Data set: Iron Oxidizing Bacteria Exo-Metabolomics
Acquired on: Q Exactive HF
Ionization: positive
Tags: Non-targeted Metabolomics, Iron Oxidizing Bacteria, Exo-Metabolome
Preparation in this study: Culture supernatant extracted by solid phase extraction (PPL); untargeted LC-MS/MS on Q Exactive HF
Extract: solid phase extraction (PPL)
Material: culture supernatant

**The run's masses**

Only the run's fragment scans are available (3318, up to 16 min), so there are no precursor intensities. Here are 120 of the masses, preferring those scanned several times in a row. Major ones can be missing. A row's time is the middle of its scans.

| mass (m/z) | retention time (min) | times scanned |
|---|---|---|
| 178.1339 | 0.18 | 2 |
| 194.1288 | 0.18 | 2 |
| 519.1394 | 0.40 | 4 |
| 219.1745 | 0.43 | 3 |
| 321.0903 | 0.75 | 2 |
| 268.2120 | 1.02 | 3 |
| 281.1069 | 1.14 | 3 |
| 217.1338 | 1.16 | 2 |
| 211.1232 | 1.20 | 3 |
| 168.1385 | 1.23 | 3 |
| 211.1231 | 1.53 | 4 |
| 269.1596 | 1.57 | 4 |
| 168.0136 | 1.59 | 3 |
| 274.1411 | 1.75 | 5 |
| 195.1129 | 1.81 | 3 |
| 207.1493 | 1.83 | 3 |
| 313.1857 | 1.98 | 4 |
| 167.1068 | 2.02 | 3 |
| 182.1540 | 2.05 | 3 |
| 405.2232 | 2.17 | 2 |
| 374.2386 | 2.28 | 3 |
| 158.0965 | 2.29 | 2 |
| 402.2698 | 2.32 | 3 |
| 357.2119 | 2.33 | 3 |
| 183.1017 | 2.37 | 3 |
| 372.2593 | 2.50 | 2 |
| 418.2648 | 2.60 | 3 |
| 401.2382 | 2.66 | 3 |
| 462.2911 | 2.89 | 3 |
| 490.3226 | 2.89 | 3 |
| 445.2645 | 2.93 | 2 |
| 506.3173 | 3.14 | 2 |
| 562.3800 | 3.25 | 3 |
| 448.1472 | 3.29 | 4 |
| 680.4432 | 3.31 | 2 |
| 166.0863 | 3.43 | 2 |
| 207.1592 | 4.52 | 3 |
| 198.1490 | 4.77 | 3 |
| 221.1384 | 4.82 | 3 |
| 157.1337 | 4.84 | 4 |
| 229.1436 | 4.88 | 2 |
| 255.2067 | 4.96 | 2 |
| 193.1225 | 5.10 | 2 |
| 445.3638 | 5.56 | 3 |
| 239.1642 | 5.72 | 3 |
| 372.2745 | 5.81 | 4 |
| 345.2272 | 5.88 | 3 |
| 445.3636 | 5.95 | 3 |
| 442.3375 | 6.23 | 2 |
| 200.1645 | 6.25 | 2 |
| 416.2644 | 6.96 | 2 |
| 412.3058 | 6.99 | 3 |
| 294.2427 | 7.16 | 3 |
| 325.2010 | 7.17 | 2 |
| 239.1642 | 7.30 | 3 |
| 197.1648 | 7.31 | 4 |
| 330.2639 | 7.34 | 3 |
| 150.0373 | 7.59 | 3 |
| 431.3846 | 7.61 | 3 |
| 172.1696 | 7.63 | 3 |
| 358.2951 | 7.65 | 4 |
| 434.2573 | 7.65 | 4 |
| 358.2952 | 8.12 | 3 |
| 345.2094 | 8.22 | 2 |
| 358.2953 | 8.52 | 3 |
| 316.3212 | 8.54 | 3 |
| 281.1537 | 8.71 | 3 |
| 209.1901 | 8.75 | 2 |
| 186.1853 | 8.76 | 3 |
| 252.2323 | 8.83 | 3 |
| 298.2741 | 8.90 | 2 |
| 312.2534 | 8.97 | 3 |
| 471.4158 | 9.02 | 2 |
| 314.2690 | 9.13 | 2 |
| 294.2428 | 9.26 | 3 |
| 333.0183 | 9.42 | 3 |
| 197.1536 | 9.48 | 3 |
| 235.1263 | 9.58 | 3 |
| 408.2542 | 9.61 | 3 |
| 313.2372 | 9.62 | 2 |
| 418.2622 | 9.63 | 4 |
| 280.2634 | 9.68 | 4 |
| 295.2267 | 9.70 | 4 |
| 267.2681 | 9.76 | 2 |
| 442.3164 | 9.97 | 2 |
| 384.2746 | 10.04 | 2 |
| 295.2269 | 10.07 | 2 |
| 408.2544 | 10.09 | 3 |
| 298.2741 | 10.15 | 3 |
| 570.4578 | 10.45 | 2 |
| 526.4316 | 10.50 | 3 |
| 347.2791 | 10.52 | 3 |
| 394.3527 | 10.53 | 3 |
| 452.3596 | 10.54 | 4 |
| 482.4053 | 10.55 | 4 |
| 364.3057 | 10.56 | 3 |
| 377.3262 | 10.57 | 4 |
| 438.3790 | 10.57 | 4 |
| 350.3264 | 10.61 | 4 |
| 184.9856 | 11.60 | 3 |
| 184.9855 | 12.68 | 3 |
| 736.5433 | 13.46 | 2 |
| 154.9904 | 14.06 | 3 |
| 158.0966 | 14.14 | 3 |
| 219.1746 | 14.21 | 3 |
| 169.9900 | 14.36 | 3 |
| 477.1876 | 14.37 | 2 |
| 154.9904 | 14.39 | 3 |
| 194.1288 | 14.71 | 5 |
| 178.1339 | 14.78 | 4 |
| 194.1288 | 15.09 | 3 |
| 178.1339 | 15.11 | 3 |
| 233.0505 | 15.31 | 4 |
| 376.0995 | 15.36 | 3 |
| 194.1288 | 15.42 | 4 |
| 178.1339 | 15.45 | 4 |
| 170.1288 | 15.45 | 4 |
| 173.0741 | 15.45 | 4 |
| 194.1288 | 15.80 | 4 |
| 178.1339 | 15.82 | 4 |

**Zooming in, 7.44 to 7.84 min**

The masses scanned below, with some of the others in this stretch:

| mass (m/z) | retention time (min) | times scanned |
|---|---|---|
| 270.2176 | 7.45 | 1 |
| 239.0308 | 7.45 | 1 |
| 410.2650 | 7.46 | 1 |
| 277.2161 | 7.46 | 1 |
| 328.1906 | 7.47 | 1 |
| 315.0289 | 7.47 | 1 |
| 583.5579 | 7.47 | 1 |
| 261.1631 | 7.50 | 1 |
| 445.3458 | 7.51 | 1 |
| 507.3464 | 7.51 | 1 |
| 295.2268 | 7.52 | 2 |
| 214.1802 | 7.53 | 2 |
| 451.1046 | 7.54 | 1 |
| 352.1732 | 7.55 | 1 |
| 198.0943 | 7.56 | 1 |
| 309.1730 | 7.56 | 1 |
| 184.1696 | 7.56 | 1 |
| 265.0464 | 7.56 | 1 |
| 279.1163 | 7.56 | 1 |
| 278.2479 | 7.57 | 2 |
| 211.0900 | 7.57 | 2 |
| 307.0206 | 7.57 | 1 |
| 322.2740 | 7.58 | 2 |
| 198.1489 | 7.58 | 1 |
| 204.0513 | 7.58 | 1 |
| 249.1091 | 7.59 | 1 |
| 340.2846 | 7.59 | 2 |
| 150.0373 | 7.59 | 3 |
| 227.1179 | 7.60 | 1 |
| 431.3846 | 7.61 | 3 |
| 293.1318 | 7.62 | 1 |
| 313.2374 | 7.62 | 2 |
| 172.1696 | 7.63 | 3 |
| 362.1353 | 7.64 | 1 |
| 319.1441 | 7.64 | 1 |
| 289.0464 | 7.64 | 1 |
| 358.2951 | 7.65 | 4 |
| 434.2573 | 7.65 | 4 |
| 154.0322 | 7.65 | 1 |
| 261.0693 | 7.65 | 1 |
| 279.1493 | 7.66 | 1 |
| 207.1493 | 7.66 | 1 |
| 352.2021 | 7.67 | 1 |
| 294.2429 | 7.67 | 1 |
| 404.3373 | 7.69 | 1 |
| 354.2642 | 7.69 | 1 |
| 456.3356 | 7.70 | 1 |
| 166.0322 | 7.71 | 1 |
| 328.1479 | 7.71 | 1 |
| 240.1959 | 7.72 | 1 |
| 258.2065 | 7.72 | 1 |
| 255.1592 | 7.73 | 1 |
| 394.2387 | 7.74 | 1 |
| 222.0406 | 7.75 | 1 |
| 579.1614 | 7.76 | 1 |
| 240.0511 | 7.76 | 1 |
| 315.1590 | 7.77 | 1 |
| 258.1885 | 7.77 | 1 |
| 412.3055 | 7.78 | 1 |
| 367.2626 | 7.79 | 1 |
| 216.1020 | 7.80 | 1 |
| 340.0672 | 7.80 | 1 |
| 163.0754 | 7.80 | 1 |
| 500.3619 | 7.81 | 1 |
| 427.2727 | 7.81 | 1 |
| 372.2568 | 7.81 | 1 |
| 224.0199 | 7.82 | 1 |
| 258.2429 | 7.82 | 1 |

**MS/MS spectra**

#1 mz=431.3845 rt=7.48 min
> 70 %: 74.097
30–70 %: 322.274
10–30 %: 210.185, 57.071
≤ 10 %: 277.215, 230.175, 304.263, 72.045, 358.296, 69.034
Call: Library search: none. No confident formula. Low-mass fragments fit 74.097 C4H12N+, 72.045 C3H6NO+, 57.071 C4H9+.

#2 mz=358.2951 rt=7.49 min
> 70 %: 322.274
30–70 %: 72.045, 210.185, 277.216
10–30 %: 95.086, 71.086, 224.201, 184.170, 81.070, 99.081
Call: Ion formula C20H40NO4+; adduct and structure open. (p = 0.92).
Peak formulas, by exact mass: 277.216 = C18H29O2+ | 224.201 = C14H26NO+ | 210.185 = C13H24NO+ | 184.170 = C11H22NO+ | 99.081 = C6H11O+ | 95.086 = C7H11+ | 81.070 = C6H9+ | 72.045 = C3H6NO+ | 71.086 = C5H11+

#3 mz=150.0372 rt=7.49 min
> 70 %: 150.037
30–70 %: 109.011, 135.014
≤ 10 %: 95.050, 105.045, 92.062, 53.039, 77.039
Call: Ion formula C8H8NS+; adduct and structure open. (p = 1.00).
Peak formulas, by exact mass: 150.037 = C8H8NS+ precursor | 135.014 = C7H5NS+• | 109.011 = C6H5S+ | 53.039 = C4H5+

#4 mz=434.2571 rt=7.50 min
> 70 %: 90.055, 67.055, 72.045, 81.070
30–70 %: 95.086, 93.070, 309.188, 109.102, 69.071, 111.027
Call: Best ion formula, uncertain: C21H40NO6S+. (p = 0.55).
Peak formulas, by exact mass: 111.027 = C6H7S+ | 109.102 = C8H13+ | 95.086 = C7H11+ | 93.070 = C7H9+ | 90.055 = C3H8NO2+ | 81.070 = C6H9+ | 72.045 = C3H6NO+ | 69.071 = C5H9+ | 67.055 = C5H7+

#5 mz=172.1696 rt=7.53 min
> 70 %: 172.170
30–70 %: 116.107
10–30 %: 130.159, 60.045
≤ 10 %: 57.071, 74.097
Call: [M+H]+ of C10H21NO, probably N,N-Dibutylacetamide, CCCCN(CCCC)C(C)=O. (p = 0.71).
Peak formulas, by exact mass: 172.170 = C10H22NO+ precursor | 130.159 = C8H20N+ | 116.107 = C6H14NO+ (piece *N(CCCC)C(C)=O) | 74.097 = C4H12N+ | 60.045 = C2H6NO+ | 57.071 = C4H9+ (piece *CCCC)
Possible structures for C10H21NO [M+H]+ (probability): 0.71 N,N-Dibutylacetamide, CCCCN(CCCC)C(C)=O | 0.29 other

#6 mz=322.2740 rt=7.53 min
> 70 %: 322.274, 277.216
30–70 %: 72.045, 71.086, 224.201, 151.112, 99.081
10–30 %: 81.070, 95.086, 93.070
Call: Ion formula C20H36NO2+; adduct and structure open. (p = 1.00).
Peak formulas, by exact mass: 322.274 = C20H36NO2+ precursor | 277.216 = C18H29O2+ | 224.201 = C14H26NO+ | 151.112 = C10H15O+ | 99.081 = C6H11O+ | 95.086 = C7H11+ | 93.070 = C7H9+ | 81.070 = C6H9+ | 72.045 = C3H6NO+ | 71.086 = C5H11+

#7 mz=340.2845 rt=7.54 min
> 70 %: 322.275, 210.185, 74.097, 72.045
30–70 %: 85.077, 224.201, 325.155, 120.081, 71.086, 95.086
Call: Ion formula C20H38NO3+; adduct and structure open. (p = 1.00).
Peak formulas, by exact mass: 322.275 = C20H36NO2+ | 224.201 = C14H26NO+ | 210.185 = C13H24NO+ | 120.081 = C8H10N+ | 95.086 = C7H11+ | 74.097 = C4H12N+ | 72.045 = C3H6NO+ | 71.086 = C5H11+

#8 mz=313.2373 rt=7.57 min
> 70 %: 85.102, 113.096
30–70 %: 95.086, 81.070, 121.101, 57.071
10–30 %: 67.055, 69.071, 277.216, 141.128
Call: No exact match. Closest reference: FA 18:1;O2 ([M+H-H2O]+ 297.2424), shifted by +15.9949 (+O). Ion formula C18H33O4+. Likely change: an extra oxygen (hydroxylated or oxidized form). The formula is firmer than the structure.
Peak formulas, by exact mass: 277.216 = C18H29O2+ | 121.101 = C9H13+ | 113.096 = C7H13O+ | 95.086 = C7H11+ | 85.102 = C6H13+ | 81.070 = C6H9+ | 69.071 = C5H9+ | 67.055 = C5H7+ | 57.071 = C4H9+

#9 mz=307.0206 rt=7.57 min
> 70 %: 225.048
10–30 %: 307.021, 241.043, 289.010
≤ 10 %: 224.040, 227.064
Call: Ion C13H11N2O3S2+, likely [M+H]+ of C13H10N2O3S2; structure open. (p = 0.99).
Peak formulas, by exact mass: 307.021 = C13H11N2O3S2+ precursor | 289.010 = C13H9N2O2S2+ | 241.043 = C13H9N2OS+ | 225.048 = C13H9N2S+

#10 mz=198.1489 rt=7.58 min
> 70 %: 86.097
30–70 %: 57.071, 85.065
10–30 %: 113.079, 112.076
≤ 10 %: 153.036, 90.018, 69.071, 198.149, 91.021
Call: Ion formula C11H20NO2+; adduct and structure open. (p = 1.00).
Peak formulas, by exact mass: 198.149 = C11H20NO2+ precursor | 112.076 = C6H10NO+ | 86.097 = C5H12N+ | 85.065 = C5H9O+ | 69.071 = C5H9+ | 57.071 = C4H9+

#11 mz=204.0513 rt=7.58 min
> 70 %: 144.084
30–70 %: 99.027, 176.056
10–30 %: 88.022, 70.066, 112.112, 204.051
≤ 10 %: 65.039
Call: Level 4: C8H14NOS2+.
Peak formulas, by exact mass: 204.051 = C8H14NOS2+ precursor | 176.056 = C7H14NS2+ | 144.084 = C7H14NS+ | 112.112 = C7H14N+ | 99.027 = C5H7S+ | 88.022 = C3H6NS+ | 70.066 = C4H8N+

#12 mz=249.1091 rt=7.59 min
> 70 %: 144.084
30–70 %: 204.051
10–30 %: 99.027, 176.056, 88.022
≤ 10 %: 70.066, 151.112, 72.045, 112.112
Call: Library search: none. Candidate ion formulas, none certain: C10H21N2OS2+, score 0.66. The first would be C10H20N2OS2 as [M+H]+. Assuming C10H21N2OS2+: fragment formulas: 204.051 C8H14NOS2+, 176.056 C7H14NS2+, 151.112 C10H15O+, 144.084 C7H14NS+, 99.027 C5H7S+, 88.022 C3H6NS+, 72.045 C3H6NO+, 70.066 C4H8N+. Losses from the precursor: C2H7N to 204.051.

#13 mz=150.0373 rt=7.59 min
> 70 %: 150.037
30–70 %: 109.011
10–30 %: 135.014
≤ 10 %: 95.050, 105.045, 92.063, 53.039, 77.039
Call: Ion formula C8H8NS+; adduct and structure open. (p = 1.00).
Peak formulas, by exact mass: 150.037 = C8H8NS+ precursor | 135.014 = C7H5NS+• | 109.011 = C6H5S+ | 53.039 = C4H5+

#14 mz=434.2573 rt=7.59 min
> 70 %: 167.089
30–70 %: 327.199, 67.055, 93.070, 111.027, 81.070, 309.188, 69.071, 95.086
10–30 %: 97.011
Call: Best ion formula, uncertain: C21H40NO6S+. (p = 0.55).
Peak formulas, by exact mass: 309.188 = C18H29O2S+ | 167.089 = C10H15S+ | 111.027 = C6H7S+ | 97.011 = C5H5S+ | 95.086 = C7H11+ | 93.070 = C7H9+ | 81.070 = C6H9+ | 69.071 = C5H9+ | 67.055 = C5H7+

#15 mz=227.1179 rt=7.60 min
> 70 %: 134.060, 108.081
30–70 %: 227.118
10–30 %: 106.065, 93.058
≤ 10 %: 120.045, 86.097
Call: Ion formula C14H15N2O+; adduct and structure open. (p = 1.00).
Peak formulas, by exact mass: 227.118 = C14H15N2O+ precursor | 134.060 = C8H8NO+ | 120.045 = C7H6NO+ | 108.081 = C7H10N+ | 106.065 = C7H8N+ | 93.058 = C6H7N+•

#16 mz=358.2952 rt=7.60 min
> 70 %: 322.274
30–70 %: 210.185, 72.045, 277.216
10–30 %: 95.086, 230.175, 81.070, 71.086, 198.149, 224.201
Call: Ion formula C20H40NO4+; adduct and structure open. (p = 0.92).
Peak formulas, by exact mass: 277.216 = C18H29O2+ | 230.175 = C12H24NO3+ | 224.201 = C14H26NO+ | 210.185 = C13H24NO+ | 198.149 = C11H20NO2+ | 95.086 = C7H11+ | 81.070 = C6H9+ | 72.045 = C3H6NO+ | 71.086 = C5H11+

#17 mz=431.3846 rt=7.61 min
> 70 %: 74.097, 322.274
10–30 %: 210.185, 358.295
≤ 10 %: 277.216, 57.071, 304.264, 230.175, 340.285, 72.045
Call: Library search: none. No confident formula. Low-mass fragments fit 74.097 C4H12N+, 72.045 C3H6NO+, 57.071 C4H9+.

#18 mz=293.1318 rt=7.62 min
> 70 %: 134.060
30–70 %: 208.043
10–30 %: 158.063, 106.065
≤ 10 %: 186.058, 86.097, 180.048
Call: Ion C15H21N2O2S+, likely [M+H]+ of C15H20N2O2S; structure open. (p = 0.89).
Peak formulas, by exact mass: 208.043 = C10H10NO2S+ | 186.058 = C8H12NO2S+ | 158.063 = C7H12NOS+ | 134.060 = C8H8NO+ | 106.065 = C7H8N+ | 86.097 = C5H12N+
Possible structures for C15H20N2O2S [M+H]+ (probability): 0.11 CN(C(=O)SCC(=O)N1CCCCC1)c1ccccc1 (in silico) | 0.89 other

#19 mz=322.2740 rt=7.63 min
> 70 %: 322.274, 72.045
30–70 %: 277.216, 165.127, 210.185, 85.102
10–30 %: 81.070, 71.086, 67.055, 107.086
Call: Ion formula C20H36NO2+; adduct and structure open. (p = 1.00).
Peak formulas, by exact mass: 322.274 = C20H36NO2+ precursor | 277.216 = C18H29O2+ | 210.185 = C13H24NO+ | 165.127 = C11H17O+ | 107.086 = C8H11+ | 85.102 = C6H13+ | 81.070 = C6H9+ | 72.045 = C3H6NO+ | 71.086 = C5H11+ | 67.055 = C5H7+

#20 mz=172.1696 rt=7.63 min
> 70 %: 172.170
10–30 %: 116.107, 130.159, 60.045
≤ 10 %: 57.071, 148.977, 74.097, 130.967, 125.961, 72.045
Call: [M+H]+ of C10H21NO; best candidate, uncertain: N,N-Dibutylacetamide, CCCCN(CCCC)C(C)=O. (p = 0.66).
Peak formulas, by exact mass: 172.170 = C10H22NO+ precursor | 130.159 = C8H20N+ | 116.107 = C6H14NO+ | 74.097 = C4H12N+ | 72.045 = C3H6NO+ | 60.045 = C2H6NO+ | 57.071 = C4H9+
Possible structures for C10H21NO [M+H]+ (probability): 0.66 N,N-Dibutylacetamide, CCCCN(CCCC)C(C)=O | 0.34 other

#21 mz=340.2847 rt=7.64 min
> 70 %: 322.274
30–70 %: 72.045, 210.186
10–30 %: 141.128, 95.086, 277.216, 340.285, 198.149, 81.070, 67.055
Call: Ion formula C20H38NO3+; adduct and structure open. (p = 1.00).
Peak formulas, by exact mass: 340.285 = C20H38NO3+ precursor | 322.274 = C20H36NO2+ | 277.216 = C18H29O2+ | 210.186 = C13H24NO+ | 198.149 = C11H20NO2+ | 141.128 = C9H17O+ | 95.086 = C7H11+ | 81.070 = C6H9+ | 72.045 = C3H6NO+ | 67.055 = C5H7+

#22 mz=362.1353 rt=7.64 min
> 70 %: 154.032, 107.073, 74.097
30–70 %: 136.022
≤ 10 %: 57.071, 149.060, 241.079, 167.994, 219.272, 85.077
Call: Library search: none. Candidate ion formulas, none certain: C18H24N3OS2+, score 0.70. The first would be C18H23N3OS2 as [M+H]+. Assuming C18H24N3OS2+: assigned ions: 241.079 C14H13N2S+, 154.032 C7H8NOS+, 136.022 C7H6NS+, 74.097 C4H12N+, 57.071 C4H9+.

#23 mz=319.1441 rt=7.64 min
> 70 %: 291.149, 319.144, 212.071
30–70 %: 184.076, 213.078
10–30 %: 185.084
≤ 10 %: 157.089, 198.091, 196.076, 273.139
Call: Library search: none. No confident formula. Losses from the precursor: CO to 291.149.

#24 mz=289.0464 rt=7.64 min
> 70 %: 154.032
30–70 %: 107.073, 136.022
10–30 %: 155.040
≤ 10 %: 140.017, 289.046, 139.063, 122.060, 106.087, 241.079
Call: Ion C14H13N2OS2+, likely [M+H]+ of C14H12N2OS2; structure open. (p = 0.97). Likely class: Benzothiazoles.
Peak formulas, by exact mass: 289.046 = C14H13N2OS2+ precursor | 155.040 = C7H9NOS+• | 154.032 = C7H8NOS+ | 140.017 = C6H6NOS+ | 136.022 = C7H6NS+ | 122.060 = C7H8NO+ | 107.073 = C7H9N+•

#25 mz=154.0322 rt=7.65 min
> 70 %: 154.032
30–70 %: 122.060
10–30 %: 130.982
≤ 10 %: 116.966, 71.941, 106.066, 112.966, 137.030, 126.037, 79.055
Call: Ion formula C7H8NOS+; adduct and structure open. (p = 0.90).
Peak formulas, by exact mass: 154.032 = C7H8NOS+ precursor | 122.060 = C7H8NO+

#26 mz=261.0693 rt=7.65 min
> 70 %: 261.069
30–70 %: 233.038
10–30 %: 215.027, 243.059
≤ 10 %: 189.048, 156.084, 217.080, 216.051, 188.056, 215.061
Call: Ion formula C13H13N2O2S+; adduct and structure open. (p = 0.94).
Peak formulas, by exact mass: 261.069 = C13H13N2O2S+ precursor | 243.059 = C13H11N2OS+ | 233.038 = C11H9N2O2S+ | 217.080 = C12H13N2S+ | 215.027 = C11H7N2OS+ | 189.048 = C10H9N2S+

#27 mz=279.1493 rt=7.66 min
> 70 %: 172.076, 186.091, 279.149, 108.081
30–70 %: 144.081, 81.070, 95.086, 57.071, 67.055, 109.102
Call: Ion C18H19N2O+, likely [M+H]+ of C18H18N2O; structure open. (p = 0.84).
Peak formulas, by exact mass: 279.149 = C18H19N2O+ precursor | 186.091 = C12H12NO+ | 172.076 = C11H10NO+ | 144.081 = C10H10N+ | 109.102 = C8H13+ | 108.081 = C7H10N+ | 95.086 = C7H11+ | 81.070 = C6H9+ | 67.055 = C5H7+ | 57.071 = C4H9+

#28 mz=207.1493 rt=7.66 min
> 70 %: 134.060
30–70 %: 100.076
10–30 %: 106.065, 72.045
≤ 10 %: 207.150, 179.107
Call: Ion C12H19N2O+, likely [M+H]+ of C12H18N2O; structure open. (p = 0.92). Likely class: Benzene and substituted derivatives.
Peak formulas, by exact mass: 207.150 = C12H19N2O+ precursor | 134.060 = C8H8NO+ | 106.065 = C7H8N+ | 100.076 = C5H10NO+ | 72.045 = C3H6NO+

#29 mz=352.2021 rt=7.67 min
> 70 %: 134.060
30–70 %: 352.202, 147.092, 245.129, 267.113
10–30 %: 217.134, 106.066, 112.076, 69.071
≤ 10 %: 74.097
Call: Ion C21H26N3O2+, likely [M+H]+ of C21H25N3O2; structure open. (p = 0.85).
Peak formulas, by exact mass: 352.202 = C21H26N3O2+ precursor | 267.113 = C16H15N2O2+ | 245.129 = C14H17N2O2+ | 217.134 = C13H17N2O+ | 147.092 = C9H11N2+ | 134.060 = C8H8NO+ | 112.076 = C6H10NO+ | 106.066 = C7H8N+ | 74.097 = C4H12N+ | 69.071 = C5H9+

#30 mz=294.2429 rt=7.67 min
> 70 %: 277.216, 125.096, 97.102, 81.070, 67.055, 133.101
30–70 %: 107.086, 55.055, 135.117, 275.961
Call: Ion formula C18H32NO2+; adduct and structure open. (p = 0.98).
Peak formulas, by exact mass: 277.216 = C18H29O2+ | 135.117 = C10H15+ | 133.101 = C10H13+ | 125.096 = C8H13O+ | 107.086 = C8H11+ | 97.102 = C7H13+ | 81.070 = C6H9+ | 67.055 = C5H7+ | 55.055 = C4H7+

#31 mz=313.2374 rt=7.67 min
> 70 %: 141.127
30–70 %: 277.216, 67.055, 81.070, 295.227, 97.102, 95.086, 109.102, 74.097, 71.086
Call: Ion formula C18H33O4+; adduct and structure open. (p = 1.00).
Peak formulas, by exact mass: 295.227 = C18H31O3+ | 277.216 = C18H29O2+ | 141.127 = C9H17O+ | 109.102 = C8H13+ | 97.102 = C7H13+ | 95.086 = C7H11+ | 81.070 = C6H9+ | 71.086 = C5H11+ | 67.055 = C5H7+
Possible structures for C18H32O4 [M+H]+ (probability): 0.08 CCCCCC(=O)CCCC(=O)CCCCCCCC(=O)O (in silico) | 0.92 other

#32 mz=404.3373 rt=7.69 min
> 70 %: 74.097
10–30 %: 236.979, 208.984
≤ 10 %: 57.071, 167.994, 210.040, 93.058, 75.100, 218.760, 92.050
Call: Best ion formula, uncertain: C22H46NO5+. (p = 0.83).
Peak formulas, by exact mass: 74.097 = C4H12N+ | 57.071 = C4H9+

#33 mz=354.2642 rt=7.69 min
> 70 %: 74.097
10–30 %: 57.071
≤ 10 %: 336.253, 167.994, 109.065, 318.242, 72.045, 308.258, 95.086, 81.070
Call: Ion formula C20H36NO4+; adduct and structure open. (p = 1.00).
Peak formulas, by exact mass: 109.065 = C7H9O+ | 74.097 = C4H12N+ | 57.071 = C4H9+

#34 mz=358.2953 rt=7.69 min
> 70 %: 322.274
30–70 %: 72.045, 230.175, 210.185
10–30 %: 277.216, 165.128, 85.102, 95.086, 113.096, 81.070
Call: Ion formula C20H40NO4+; adduct and structure open. (p = 0.92).
Peak formulas, by exact mass: 277.216 = C18H29O2+ | 230.175 = C12H24NO3+ | 210.185 = C13H24NO+ | 165.128 = C11H17O+ | 113.096 = C7H13O+ | 95.086 = C7H11+ | 85.102 = C6H13+ | 81.070 = C6H9+ | 72.045 = C3H6NO+

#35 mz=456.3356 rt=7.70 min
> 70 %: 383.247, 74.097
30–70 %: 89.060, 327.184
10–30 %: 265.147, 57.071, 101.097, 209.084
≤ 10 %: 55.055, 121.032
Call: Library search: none. No confident formula. Low-mass fragments fit 101.097 C6H13O+, 89.060 C4H9O2+, 74.097 C4H12N+.

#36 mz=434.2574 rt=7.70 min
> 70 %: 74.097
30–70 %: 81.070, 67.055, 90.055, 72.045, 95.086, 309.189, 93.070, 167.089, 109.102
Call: Best ion formula, uncertain: C21H40NO6S+. (p = 0.55).
Peak formulas, by exact mass: 309.189 = C18H29O2S+ | 167.089 = C10H15S+ | 109.102 = C8H13+ | 95.086 = C7H11+ | 93.070 = C7H9+ | 90.055 = C3H8NO2+ | 81.070 = C6H9+ | 74.097 = C4H12N+ | 72.045 = C3H6NO+ | 67.055 = C5H7+

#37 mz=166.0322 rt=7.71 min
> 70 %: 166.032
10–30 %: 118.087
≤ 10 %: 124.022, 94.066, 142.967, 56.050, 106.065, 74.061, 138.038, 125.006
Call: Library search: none. No confident formula. Losses from the precursor: C2H2O to 124.022. Low-mass fragments fit 106.065 C7H8N+, 94.066 C6H8N+.

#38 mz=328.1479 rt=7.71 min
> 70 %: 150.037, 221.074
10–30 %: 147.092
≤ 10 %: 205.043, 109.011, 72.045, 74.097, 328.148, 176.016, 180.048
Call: Ion C18H22N3OS+, likely [M+H]+ of C18H21N3OS; structure open. (p = 0.73).
Peak formulas, by exact mass: 328.148 = C18H22N3OS+ precursor | 221.074 = C11H13N2OS+ | 205.043 = C10H9N2OS+ | 150.037 = C8H8NS+ | 147.092 = C9H11N2+ | 109.011 = C6H5S+ | 74.097 = C4H12N+ | 72.045 = C3H6NO+

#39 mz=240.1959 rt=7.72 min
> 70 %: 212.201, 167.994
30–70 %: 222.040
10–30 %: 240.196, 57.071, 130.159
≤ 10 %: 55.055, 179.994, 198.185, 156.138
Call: Best ion formula, uncertain: C14H26NO2+. (p = 0.63).
Peak formulas, by exact mass: 240.196 = C14H26NO2+ precursor | 212.201 = C13H26NO+ | 198.185 = C12H24NO+ | 156.138 = C9H18NO+ | 130.159 = C8H20N+ | 57.071 = C4H9+ | 55.055 = C4H7+

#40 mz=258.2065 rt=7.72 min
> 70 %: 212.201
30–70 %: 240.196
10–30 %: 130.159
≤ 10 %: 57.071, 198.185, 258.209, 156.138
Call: Ion C14H28NO3+, likely [M+H]+ of C14H27NO3; structure open. (p = 1.00).
Peak formulas, by exact mass: 258.209 = C14H28NO3+ precursor | 240.196 = C14H26NO2+ | 212.201 = C13H26NO+ | 130.159 = C8H20N+ | 57.071 = C4H9+

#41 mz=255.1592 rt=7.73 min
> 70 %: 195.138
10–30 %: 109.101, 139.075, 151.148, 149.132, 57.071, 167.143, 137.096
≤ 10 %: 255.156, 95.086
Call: Ion C14H23O4+, likely [M+H]+ of C14H22O4; structure open. (p = 0.91).
Peak formulas, by exact mass: 195.138 = C12H19O2+ | 167.143 = C11H19O+ | 151.148 = C11H19+ | 149.132 = C11H17+ | 139.075 = C8H11O2+ | 137.096 = C9H13O+ | 109.101 = C8H13+ | 95.086 = C7H11+ | 57.071 = C4H9+

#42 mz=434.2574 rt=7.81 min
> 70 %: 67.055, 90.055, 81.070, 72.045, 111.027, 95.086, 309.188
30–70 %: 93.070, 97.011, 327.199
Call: Best ion formula, uncertain: C21H40NO6S+. (p = 0.55).
Peak formulas, by exact mass: 309.188 = C18H29O2S+ | 111.027 = C6H7S+ | 97.011 = C5H5S+ | 95.086 = C7H11+ | 93.070 = C7H9+ | 90.055 = C3H8NO2+ | 81.070 = C6H9+ | 72.045 = C3H6NO+ | 67.055 = C5H7+

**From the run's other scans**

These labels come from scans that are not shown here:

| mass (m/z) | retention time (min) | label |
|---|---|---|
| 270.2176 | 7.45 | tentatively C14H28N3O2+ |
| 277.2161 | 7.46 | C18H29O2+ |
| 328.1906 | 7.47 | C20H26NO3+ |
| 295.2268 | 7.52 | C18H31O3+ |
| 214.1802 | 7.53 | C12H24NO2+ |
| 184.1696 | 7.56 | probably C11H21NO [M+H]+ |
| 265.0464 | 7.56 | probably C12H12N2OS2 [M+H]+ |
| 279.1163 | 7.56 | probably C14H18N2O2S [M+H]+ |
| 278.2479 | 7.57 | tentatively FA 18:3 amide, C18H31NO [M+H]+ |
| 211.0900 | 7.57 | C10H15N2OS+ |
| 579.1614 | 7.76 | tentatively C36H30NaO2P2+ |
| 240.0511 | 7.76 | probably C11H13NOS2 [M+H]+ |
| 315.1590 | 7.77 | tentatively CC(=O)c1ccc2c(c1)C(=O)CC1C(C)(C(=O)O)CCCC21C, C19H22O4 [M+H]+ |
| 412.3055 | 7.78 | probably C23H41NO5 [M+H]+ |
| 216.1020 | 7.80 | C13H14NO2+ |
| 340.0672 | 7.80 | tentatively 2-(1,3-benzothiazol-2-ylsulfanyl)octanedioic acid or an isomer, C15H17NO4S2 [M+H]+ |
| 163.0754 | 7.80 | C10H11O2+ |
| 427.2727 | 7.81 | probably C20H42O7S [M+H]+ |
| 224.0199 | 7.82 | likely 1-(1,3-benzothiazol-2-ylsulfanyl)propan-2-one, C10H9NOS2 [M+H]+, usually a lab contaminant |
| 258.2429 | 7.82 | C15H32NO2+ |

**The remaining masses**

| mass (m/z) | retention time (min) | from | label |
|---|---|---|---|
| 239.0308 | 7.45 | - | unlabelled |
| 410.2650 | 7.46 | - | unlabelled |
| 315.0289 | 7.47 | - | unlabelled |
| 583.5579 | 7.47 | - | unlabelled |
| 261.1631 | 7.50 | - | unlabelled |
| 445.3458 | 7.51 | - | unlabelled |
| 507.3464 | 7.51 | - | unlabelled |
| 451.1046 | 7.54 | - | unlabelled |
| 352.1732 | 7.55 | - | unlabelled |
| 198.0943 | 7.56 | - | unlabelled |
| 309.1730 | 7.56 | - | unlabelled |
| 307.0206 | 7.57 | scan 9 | probably C13H10N2O3S2 [M+H]+ |
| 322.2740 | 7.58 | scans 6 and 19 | C20H36NO2+ |
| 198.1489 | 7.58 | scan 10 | C11H20NO2+ |
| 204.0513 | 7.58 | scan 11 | C8H14NOS2+ |
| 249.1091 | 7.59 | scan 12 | unlabelled |
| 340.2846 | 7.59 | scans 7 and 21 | C20H38NO3+ |
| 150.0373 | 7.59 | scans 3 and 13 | C8H8NS+ |
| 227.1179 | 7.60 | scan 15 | C14H15N2O+ |
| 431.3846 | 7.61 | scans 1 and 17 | unlabelled |
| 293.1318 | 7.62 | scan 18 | probably C15H20N2O2S [M+H]+ |
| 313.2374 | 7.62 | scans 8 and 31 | C18H33O4+ |
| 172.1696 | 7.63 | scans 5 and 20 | likely N,N-Dibutylacetamide, C10H21NO [M+H]+, usually a lab contaminant |
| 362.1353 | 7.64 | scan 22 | unlabelled |
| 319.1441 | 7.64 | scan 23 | unlabelled |
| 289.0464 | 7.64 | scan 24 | probably C14H12N2OS2 [M+H]+ |
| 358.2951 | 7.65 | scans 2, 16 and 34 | C20H40NO4+ |
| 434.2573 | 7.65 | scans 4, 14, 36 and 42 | tentatively C21H40NO6S+ |
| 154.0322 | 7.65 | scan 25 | C7H8NOS+ |
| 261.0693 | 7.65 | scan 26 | C13H13N2O2S+ |
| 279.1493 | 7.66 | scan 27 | probably C18H18N2O [M+H]+ |
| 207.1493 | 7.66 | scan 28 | probably C12H18N2O [M+H]+ |
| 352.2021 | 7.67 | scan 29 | probably C21H25N3O2 [M+H]+ |
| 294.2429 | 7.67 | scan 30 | C18H32NO2+ |
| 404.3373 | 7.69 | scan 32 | tentatively C22H46NO5+ |
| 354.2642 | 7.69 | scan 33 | C20H36NO4+ |
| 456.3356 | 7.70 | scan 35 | unlabelled |
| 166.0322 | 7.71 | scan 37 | unlabelled |
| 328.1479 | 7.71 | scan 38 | probably C18H21N3OS [M+H]+ |
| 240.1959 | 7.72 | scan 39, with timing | probably [M+H-H2O]+ of the molecule that gives 258.2065 (C14H27NO3) |
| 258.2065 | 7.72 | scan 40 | probably C14H27NO3 [M+H]+ |
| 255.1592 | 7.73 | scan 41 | probably C14H22O4 [M+H]+ |
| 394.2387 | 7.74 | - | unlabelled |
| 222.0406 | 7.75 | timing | probably [M+H-H2O]+ of the molecule that gives 240.0511 (C11H13NOS2) |
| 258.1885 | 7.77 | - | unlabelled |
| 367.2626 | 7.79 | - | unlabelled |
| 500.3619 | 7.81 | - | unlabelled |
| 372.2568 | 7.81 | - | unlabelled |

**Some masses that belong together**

- At 7.72 min, 2 masses probably come from one molecule, C14H27NO3: 258.2065 [M+H]+ and 240.1959 [M+H-H2O]+.
- At 7.76 min, 2 masses probably come from one molecule, C11H13NOS2: 240.0511 [M+H]+ and 222.0406 [M+H-H2O]+.